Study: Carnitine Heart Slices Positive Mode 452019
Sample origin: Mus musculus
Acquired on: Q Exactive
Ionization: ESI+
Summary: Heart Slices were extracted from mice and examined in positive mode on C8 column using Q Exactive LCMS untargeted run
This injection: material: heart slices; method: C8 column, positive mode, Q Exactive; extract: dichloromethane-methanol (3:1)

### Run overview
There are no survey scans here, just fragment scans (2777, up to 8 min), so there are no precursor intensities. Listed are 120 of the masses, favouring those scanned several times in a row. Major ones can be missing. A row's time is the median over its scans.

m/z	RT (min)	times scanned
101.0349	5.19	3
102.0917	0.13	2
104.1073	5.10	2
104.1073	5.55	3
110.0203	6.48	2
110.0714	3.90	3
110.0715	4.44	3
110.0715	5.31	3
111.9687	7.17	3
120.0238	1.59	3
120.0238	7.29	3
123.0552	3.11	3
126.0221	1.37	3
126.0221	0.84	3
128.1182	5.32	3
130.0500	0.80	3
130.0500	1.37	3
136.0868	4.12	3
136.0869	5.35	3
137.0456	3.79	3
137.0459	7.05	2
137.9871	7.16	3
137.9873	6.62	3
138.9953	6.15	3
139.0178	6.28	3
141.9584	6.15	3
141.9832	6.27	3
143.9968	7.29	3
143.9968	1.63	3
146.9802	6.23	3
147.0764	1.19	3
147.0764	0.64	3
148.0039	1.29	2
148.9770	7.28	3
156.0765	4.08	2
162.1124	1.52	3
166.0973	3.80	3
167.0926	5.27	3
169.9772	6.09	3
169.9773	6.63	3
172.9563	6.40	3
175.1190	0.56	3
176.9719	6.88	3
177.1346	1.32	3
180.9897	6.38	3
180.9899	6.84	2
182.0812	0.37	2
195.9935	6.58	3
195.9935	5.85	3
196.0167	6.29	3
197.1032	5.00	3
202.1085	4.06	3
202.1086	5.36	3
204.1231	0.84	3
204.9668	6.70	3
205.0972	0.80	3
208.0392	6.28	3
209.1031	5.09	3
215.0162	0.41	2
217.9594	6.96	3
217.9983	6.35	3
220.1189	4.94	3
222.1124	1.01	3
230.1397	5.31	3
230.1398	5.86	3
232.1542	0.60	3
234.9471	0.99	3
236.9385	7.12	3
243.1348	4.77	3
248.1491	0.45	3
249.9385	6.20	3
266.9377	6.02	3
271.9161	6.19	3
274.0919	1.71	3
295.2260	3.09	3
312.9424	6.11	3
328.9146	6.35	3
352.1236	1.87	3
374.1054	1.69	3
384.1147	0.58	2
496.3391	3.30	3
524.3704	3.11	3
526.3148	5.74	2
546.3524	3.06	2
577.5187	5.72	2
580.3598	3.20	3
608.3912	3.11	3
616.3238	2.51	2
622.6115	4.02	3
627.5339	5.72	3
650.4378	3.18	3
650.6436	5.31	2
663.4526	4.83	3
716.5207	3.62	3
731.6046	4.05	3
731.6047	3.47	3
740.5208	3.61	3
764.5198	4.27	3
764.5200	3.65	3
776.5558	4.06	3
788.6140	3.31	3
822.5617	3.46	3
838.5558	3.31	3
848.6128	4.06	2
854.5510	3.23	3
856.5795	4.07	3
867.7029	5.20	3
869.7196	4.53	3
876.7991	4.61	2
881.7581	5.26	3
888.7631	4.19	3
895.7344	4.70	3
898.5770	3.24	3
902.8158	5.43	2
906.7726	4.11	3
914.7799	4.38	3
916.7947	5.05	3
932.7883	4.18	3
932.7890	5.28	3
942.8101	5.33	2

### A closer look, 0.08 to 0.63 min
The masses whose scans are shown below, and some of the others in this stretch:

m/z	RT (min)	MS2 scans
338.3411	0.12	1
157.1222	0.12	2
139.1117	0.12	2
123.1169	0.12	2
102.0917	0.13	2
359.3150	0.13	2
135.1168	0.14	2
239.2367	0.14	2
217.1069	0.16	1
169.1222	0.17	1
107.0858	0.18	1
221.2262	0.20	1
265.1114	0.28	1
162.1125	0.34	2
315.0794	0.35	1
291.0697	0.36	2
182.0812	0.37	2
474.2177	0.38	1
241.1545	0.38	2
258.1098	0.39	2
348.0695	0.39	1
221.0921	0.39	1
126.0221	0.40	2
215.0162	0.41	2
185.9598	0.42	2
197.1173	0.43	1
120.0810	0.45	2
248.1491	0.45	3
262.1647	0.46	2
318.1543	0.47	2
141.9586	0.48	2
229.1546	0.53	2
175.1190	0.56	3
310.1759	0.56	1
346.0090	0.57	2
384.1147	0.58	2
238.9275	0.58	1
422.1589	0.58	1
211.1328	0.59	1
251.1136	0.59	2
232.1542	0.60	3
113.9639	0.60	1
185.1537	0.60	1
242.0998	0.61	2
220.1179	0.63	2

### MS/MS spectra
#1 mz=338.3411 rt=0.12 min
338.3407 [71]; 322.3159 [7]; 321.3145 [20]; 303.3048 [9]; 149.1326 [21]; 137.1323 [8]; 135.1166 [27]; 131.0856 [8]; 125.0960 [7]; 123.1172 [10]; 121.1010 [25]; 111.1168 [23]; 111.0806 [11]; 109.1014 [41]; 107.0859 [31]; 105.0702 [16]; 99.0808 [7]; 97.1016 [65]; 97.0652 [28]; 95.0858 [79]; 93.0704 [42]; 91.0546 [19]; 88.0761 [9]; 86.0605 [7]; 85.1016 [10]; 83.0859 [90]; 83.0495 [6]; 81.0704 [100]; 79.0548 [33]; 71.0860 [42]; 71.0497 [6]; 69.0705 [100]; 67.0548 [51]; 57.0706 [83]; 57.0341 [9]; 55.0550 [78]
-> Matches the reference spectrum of FA 22:1 amide: C22H43NO, ion [M+H]+.
Fragment ions: 55.0550 = C4H7+ | 57.0341 = C3H5O+ | 57.0706 = C4H9+ | 67.0548 = C5H7+ | 69.0705 = C5H9+ | 71.0860 = C5H11+ | 81.0704 = C6H9+ | 83.0859 = C6H11+ | 85.1016 = C6H13+ | 86.0605 = C4H8NO+ | 93.0704 = C7H9+ | 95.0858 = C7H11+ | 97.0652 = C6H9O+ | 97.1016 = C7H13+ | 105.0702 = C8H9+ | 107.0859 = C8H11+ | 109.1014 = C8H13+ | 111.0806 = C7H11O+ | 111.1168 = C8H15+ | 121.1010 = C9H13+ | 123.1172 = C9H15+ | 125.0960 = C8H13O+ | 135.1166 = C10H15+ | 137.1323 = C10H17+ | 149.1326 = C11H17+ | 338.3407 = C22H44NO+ (precursor)

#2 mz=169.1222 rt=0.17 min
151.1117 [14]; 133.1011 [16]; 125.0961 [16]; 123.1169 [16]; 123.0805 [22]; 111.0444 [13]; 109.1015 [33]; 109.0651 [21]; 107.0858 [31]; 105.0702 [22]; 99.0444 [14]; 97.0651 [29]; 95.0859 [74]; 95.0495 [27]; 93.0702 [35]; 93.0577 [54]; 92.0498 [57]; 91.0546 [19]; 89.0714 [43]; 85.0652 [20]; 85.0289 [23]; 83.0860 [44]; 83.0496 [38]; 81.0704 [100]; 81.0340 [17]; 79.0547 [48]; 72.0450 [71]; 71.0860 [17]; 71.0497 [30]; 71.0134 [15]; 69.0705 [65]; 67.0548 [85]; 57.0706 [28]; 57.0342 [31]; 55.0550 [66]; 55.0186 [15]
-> Composition C10H17O2+; not identified further. Confidence 1.00.
Fragment ions: 55.0186 = C3H3O+ | 55.0550 = C4H7+ | 57.0342 = C3H5O+ | 57.0706 = C4H9+ | 67.0548 = C5H7+ | 69.0705 = C5H9+ | 71.0134 = C3H3O2+ (C7H14 lost) | 71.0497 = C4H7O+ (C6H10O lost) | 71.0860 = C5H11+ (C5H6O2 lost) | 79.0547 = C6H7+ (C4H10O2 lost) | 81.0340 = C5H5O+ (C5H12O lost) | 81.0704 = C6H9+ (C4H8O2 lost) | 83.0496 = C5H7O+ (C5H10O lost) | 83.0860 = C6H11+ (C4H6O2 lost) | 85.0289 = C4H5O2+ (C6H12 lost) | 85.0652 = C5H9O+ (C5H8O lost) | 91.0546 = C7H7+ | 93.0702 = C7H9+ (C3H8O2 lost) | 95.0495 = C6H7O+ (C4H10O lost) | 95.0859 = C7H11+ (C3H6O2 lost) | 97.0651 = C6H9O+ (C4H8O lost) | 99.0444 = C5H7O2+ (C5H10 lost) | 105.0702 = C8H9+ | 107.0858 = C8H11+ (C2H6O2 lost) | 109.0651 = C7H9O+ (C3H8O lost) | 109.1015 = C8H13+ (C2H4O2 lost) | 111.0444 = C6H7O2+ (C4H10 lost) | 123.0805 = C8H11O+ (C2H6O lost) | 123.1169 = C9H15+ (CH2O2 lost) | 125.0961 = C8H13O+ (C2H4O lost) | 133.1011 = C10H13+ (2 H2O lost) | 151.1117 = C10H15O+ (H2O lost)

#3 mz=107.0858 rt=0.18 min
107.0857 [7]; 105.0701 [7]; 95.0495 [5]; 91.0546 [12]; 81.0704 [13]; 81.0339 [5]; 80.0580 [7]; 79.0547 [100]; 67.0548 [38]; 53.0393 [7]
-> Composition C8H11+; not identified further. Confidence 0.90.
Fragment ions: 53.0393 = C4H5+ (C4H6 lost) | 67.0548 = C5H7+ (C3H4 lost) | 79.0547 = C6H7+ (C2H4 lost) | 81.0704 = C6H9+ (C2H2 lost) | 91.0546 = C7H7+ (CH4 lost) | 107.0857 = C8H11+ (precursor)

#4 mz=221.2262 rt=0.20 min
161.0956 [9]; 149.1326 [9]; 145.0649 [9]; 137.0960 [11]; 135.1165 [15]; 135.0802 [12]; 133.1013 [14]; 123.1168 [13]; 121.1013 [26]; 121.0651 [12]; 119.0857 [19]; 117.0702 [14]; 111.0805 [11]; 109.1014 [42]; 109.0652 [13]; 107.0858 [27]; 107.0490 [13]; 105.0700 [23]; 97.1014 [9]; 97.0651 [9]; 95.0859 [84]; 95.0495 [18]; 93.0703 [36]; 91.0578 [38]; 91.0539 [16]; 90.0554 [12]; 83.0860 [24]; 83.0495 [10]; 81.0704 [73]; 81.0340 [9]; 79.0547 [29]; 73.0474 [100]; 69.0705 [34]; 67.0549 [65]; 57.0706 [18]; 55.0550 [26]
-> Composition C16H29+; not identified further. Confidence 1.00.
Fragment ions: 55.0550 = C4H7+ | 57.0706 = C4H9+ | 67.0549 = C5H7+ | 69.0705 = C5H9+ | 79.0547 = C6H7+ | 81.0704 = C6H9+ | 83.0860 = C6H11+ | 93.0703 = C7H9+ | 95.0859 = C7H11+ | 97.1014 = C7H13+ | 107.0858 = C8H11+ | 109.1014 = C8H13+ | 121.1013 = C9H13+ | 123.1168 = C9H15+ (C7H14 lost) | 135.1165 = C10H15+ (C6H14 lost) | 149.1326 = C11H17+ (C5H12 lost)

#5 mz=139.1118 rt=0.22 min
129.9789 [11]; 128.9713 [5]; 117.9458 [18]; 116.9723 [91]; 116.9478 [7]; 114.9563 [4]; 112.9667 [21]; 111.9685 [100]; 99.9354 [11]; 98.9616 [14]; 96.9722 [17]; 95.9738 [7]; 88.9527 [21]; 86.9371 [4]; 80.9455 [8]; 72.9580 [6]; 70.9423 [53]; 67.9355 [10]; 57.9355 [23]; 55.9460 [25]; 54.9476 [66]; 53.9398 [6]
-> Reads as inorganic or metal-containing ion. Confidence 0.80.

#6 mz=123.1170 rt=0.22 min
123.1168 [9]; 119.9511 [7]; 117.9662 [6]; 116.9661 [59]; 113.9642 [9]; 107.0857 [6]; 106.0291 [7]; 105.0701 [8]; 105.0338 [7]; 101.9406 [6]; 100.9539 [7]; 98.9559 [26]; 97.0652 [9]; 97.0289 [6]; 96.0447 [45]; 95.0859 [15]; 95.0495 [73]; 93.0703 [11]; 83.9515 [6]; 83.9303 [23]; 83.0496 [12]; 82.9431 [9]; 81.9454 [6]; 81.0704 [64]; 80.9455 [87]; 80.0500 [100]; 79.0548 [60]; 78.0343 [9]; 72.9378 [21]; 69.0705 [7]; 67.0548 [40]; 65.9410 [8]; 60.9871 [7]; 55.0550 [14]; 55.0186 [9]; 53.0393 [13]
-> Composition C9H15+; not identified further. A better scan would help confirm this.

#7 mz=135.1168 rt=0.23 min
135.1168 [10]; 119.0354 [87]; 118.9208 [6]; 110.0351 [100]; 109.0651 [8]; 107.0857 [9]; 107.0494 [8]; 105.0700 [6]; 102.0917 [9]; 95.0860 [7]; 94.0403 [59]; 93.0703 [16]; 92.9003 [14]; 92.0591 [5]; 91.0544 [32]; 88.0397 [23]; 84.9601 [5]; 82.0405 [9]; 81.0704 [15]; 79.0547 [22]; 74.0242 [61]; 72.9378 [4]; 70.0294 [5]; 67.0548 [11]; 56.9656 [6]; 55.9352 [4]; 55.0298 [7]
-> Composition C10H15+; not identified further. A better scan would help confirm this. Some main peaks are unassigned, so the spectrum may be mixed.

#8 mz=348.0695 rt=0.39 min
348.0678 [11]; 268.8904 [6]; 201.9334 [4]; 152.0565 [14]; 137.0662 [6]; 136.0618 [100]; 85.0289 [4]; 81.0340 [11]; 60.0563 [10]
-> C10H14N5O7P, [M+H]+: adenosine 5'-monophosphate or an isomer (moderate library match). Nc1ncnc2c1ncn2C1OC(COP(=O)(O)O)C(O)C1O Could also be 3'-AMP (Nc1ncnc2c1ncn2C1OC(CO)C(OP(=O)(O)O)C1O).

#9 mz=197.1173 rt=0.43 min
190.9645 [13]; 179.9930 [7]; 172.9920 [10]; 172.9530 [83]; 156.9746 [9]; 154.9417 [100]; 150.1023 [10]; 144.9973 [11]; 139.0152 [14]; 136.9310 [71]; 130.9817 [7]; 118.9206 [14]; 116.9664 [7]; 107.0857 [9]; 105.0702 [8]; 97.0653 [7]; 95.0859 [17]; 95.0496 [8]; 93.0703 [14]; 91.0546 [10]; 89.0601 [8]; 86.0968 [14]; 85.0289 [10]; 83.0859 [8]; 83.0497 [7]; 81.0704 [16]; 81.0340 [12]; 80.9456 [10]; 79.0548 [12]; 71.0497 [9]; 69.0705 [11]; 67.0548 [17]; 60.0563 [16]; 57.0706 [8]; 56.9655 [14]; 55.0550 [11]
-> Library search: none. No formula scored well. By mass alone: 150.1023 C8H12N3+, 107.0857 C8H11+, 105.0702 C8H9+, 97.0653 C6H9O+, 95.0859 C7H11+, 95.0496 C6H7O+, 93.0703 C7H9+, 91.0546 C7H7+, 89.0601 C4H9O2+, 86.0968 C5H12N+, 85.0289 C4H5O2+, 83.0859 C6H11+, 83.0497 C5H7O+, 81.0704 C6H9+, 81.0340 C5H5O+, 79.0548 C6H7+, 71.0497 C4H7O+, 69.0705 C5H9+, 67.0548 C5H7+, 57.0706 C4H9+, 55.0550 C4H7+.

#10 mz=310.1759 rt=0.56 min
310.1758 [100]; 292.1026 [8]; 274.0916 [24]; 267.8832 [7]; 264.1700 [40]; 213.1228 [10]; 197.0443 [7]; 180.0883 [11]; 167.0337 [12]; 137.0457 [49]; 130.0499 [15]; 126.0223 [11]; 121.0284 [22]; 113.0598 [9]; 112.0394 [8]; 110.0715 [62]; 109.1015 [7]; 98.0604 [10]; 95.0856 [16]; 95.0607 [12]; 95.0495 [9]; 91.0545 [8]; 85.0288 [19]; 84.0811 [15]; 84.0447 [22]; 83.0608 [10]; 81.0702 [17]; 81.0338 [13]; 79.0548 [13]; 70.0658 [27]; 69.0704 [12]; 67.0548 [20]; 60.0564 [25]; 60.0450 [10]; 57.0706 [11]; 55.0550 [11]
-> Ion formula probably C15H24N3O4+. Confidence 0.72.
Fragment ions: 55.0550 = C4H7+ | 57.0706 = C4H9+ | 60.0450 = C2H6NO+ | 67.0548 = C5H7+ | 69.0704 = C5H9+ | 70.0658 = C4H8N+ | 79.0548 = C6H7+ | 81.0338 = C5H5O+ | 81.0702 = C6H9+ | 83.0608 = C4H7N2+ | 84.0447 = C4H6NO+ | 84.0811 = C5H10N+ | 85.0288 = C4H5O2+ | 91.0545 = C7H7+ | 95.0495 = C6H7O+ | 95.0607 = C5H7N2+ | 95.0856 = C7H11+ | 98.0604 = C5H8NO+ | 109.1015 = C8H13+ | 110.0715 = C5H8N3+ | 112.0394 = C5H6NO2+ | 113.0598 = C6H9O2+ | 121.0284 = C7H5O2+ | 130.0499 = C5H8NO3+ | 167.0337 = C8H7O4+ | 197.0443 = C7H7N3O4+• | 310.1758 = C15H24N3O4+ (precursor)

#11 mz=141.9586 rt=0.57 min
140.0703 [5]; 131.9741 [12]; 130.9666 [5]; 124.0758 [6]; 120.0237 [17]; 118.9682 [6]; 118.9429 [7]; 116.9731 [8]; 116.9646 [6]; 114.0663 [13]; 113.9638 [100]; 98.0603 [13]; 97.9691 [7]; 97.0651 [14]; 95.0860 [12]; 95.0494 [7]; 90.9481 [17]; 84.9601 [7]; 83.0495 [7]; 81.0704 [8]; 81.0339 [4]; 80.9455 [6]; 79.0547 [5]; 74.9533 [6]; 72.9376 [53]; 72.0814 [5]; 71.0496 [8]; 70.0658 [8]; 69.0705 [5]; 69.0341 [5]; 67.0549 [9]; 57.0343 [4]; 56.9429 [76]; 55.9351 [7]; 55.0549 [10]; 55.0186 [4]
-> Likely iron adduct ion: FeC3H4NO2+. Confidence 0.97.

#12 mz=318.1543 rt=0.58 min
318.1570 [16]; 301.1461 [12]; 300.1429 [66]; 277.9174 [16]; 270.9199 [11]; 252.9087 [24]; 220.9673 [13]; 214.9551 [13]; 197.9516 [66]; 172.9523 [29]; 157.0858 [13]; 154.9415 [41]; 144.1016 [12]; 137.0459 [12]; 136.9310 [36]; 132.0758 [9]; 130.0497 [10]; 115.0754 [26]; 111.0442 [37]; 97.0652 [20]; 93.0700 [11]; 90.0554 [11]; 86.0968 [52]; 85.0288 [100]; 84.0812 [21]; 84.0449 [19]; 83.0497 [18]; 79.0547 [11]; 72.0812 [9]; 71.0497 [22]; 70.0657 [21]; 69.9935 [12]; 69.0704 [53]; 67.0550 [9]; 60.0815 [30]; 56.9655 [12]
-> Ion formula probably C14H24NO7+. Confidence 0.69.
Fragment ions: 60.0815 = C3H10N+ | 67.0550 = C5H7+ | 69.0704 = C5H9+ | 69.9935 = C2NO2+ | 70.0657 = C4H8N+ | 71.0497 = C4H7O+ | 72.0812 = C4H10N+ | 79.0547 = C6H7+ | 83.0497 = C5H7O+ | 84.0449 = C4H6NO+ | 84.0812 = C5H10N+ | 85.0288 = C4H5O2+ | 86.0968 = C5H12N+ | 90.0554 = C3H8NO2+ | 93.0700 = C7H9+ | 97.0652 = C6H9O+ | 111.0442 = C6H7O2+ | 115.0754 = C6H11O2+ | 130.0497 = C5H8NO3+ | 144.1016 = C7H14NO2+ | 157.0858 = C8H13O3+ | 318.1570 = C14H24NO7+ (precursor)

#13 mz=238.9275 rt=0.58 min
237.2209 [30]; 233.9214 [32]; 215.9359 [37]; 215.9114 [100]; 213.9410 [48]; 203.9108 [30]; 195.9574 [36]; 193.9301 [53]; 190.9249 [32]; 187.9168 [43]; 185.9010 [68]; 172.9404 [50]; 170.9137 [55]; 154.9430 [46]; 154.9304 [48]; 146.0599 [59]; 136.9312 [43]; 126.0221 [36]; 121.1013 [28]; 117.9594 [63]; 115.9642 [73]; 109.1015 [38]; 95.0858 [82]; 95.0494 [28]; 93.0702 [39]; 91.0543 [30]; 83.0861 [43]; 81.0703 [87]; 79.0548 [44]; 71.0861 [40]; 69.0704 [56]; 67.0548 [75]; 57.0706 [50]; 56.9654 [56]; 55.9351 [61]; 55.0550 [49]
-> Reads as inorganic or metal-containing ion. A better scan would help confirm this. Confidence 0.78.

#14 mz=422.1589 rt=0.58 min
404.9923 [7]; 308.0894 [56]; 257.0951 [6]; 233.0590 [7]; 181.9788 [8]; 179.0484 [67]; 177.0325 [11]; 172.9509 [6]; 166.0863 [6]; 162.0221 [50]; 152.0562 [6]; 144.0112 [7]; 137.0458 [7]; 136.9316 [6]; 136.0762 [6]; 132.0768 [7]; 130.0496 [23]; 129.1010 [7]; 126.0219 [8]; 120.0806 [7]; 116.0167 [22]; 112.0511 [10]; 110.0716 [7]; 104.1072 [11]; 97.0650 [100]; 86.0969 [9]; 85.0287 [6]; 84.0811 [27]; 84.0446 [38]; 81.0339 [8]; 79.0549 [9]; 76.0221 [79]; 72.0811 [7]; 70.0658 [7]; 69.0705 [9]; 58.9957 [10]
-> C16H28N3O8S+; most likely C16H27N3O8S as [M+H]+. No structure assigned. Confidence 0.83. Likely class: Carboxylic acids and derivatives.
Candidates for C16H27N3O8S [M+H]+, with the chance of each: CCC(O)C(CC=O)SCC(NC(=O)CCC(N)C(=O)O)C(=O)NCC(=O)O (in silico) (0.13) | something else (0.87)
Fragment ions: 58.9957 = C2H3S+ | 69.0705 = C5H9+ | 70.0658 = C4H8N+ | 72.0811 = C4H10N+ | 76.0221 = C2H6NS+ | 79.0549 = C6H7+ | 81.0339 = C5H5O+ | 84.0446 = C4H6NO+ | 84.0811 = C5H10N+ | 85.0287 = C4H5O2+ | 86.0969 = C5H12N+ | 97.0650 = C6H9O+ | 104.1072 = C5H14NO+ | 110.0716 = C5H8N3+ | 112.0511 = C4H6N3O+ | 116.0167 = C4H6NOS+ | 120.0806 = C8H10N+ | 126.0219 = C2H8NO3S+ | 130.0496 = C5H8NO3+ | 132.0768 = C4H10N3O2+ | 136.0762 = C8H10NO+ | 137.0458 = C4H9O5+ | 144.0112 = C5H6NO2S+ | 152.0562 = C4H10NO5+ | 162.0221 = C5H8NO3S+ | 166.0863 = C9H12NO2+ | 179.0484 = C5H11N2O3S+ | 233.0590 = C8H13N2O4S+ | 257.0951 = C11H17N2O3S+ | 308.0894 = C13H14N3O6+

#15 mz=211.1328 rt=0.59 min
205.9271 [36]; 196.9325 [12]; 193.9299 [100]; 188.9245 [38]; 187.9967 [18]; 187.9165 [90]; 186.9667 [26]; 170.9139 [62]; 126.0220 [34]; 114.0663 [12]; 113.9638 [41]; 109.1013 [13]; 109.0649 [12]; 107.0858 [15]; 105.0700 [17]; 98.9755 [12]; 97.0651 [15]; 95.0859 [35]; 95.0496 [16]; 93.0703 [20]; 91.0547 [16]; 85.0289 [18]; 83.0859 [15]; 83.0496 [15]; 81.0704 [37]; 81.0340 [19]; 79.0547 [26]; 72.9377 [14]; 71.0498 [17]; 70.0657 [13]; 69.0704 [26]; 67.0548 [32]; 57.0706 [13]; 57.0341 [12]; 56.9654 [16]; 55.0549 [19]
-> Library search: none. No formula scored well. By mass alone: 109.1013 C8H13+, 109.0649 C7H9O+, 107.0858 C8H11+, 105.0700 C8H9+, 97.0651 C6H9O+, 95.0859 C7H11+, 95.0496 C6H7O+, 93.0703 C7H9+, 91.0547 C7H7+, 85.0289 C4H5O2+, 83.0859 C6H11+, 83.0496 C5H7O+, 81.0704 C6H9+, 81.0340 C5H5O+, 79.0547 C6H7+, 71.0498 C4H7O+, 69.0704 C5H9+, 67.0548 C5H7+, 57.0706 C4H9+, 57.0341 C3H5O+, 55.0549 C4H7+. Possible markers: 91.0547 (benzyl or tropylium).

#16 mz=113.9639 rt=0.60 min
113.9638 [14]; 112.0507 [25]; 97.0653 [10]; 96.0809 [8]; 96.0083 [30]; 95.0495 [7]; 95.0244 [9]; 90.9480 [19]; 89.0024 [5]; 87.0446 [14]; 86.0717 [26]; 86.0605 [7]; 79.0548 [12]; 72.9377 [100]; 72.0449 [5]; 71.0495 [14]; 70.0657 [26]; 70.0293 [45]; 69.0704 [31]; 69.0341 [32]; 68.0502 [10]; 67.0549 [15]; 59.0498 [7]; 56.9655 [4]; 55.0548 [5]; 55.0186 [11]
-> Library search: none. No formula scored well.

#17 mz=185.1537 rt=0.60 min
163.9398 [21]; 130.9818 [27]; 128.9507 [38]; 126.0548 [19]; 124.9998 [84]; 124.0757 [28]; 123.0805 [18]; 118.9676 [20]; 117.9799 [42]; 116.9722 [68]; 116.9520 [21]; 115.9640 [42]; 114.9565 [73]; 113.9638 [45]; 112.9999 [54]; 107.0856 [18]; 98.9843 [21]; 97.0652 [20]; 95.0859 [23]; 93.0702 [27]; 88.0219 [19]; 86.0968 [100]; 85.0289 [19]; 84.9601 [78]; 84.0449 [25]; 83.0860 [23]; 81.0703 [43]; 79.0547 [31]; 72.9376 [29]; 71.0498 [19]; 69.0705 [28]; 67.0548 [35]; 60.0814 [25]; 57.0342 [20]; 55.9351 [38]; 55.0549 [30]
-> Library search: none. No formula scored well. By mass alone: 97.0652 C6H9O+, 95.0859 C7H11+, 85.0289 C4H5O2+, 83.0860 C6H11+, 81.0703 C6H9+, 71.0498 C4H7O+, 69.0705 C5H9+, 67.0548 C5H7+, 57.0342 C3H5O+, 55.0549 C4H7+. Possible markers: 85.0289 (the acylcarnitine marker).

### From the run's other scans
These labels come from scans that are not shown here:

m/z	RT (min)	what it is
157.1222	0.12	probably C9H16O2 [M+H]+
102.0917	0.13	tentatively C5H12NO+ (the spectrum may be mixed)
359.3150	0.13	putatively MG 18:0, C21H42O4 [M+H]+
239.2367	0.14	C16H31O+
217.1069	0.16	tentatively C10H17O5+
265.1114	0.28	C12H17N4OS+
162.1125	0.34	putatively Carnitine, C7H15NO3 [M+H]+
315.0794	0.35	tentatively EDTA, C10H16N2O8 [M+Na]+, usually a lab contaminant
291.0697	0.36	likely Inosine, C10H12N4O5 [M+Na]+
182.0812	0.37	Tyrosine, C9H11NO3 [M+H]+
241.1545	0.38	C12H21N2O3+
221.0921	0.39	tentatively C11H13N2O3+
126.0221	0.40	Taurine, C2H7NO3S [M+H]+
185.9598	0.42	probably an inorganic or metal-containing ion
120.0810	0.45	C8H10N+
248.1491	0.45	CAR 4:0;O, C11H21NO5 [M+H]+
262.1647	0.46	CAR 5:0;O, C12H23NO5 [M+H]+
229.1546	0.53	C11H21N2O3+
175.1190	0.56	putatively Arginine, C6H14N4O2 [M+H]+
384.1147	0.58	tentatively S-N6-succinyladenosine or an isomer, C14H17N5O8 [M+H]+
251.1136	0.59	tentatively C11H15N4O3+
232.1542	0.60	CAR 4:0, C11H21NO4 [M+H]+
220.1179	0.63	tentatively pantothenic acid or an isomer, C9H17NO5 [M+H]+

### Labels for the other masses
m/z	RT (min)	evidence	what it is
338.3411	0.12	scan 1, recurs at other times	putatively FA 22:1 amide, C22H43NO [M+H]+, usually a lab contaminant (perhaps background, or a peak's tail)
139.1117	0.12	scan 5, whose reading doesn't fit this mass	unknown
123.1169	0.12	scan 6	probably C9H15+
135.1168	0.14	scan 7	probably C10H15+ (the spectrum may be mixed)
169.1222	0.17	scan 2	C10H17O2+
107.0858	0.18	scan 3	C8H11+
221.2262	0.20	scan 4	C16H29+
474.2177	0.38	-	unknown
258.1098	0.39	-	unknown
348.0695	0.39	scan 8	tentatively adenosine 5'-monophosphate or an isomer, C10H14N5O7P [M+H]+
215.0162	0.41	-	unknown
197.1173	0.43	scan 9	unknown
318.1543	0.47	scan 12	tentatively C14H24NO7+
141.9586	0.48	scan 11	probably an iron adduct ion
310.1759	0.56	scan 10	tentatively C15H24N3O4+
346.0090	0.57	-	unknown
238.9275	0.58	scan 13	probably an inorganic or metal-containing ion
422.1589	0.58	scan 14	probably C16H27N3O8S [M+H]+
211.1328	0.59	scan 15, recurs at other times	unknown (perhaps background, or a peak's tail)
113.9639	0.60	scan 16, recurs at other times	unknown (perhaps background, or a peak's tail)
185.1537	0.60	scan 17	unknown
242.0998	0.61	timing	probably [M+Na]+ of the molecule that gives 220.1179 (tentatively pantothenic acid or an isomer)

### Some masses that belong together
- At 0.63 min, 2 masses probably come from one molecule, tentatively pantothenic acid or an isomer (C9H17NO5): 220.1179 [M+H]+ and 242.0998 [M+Na]+.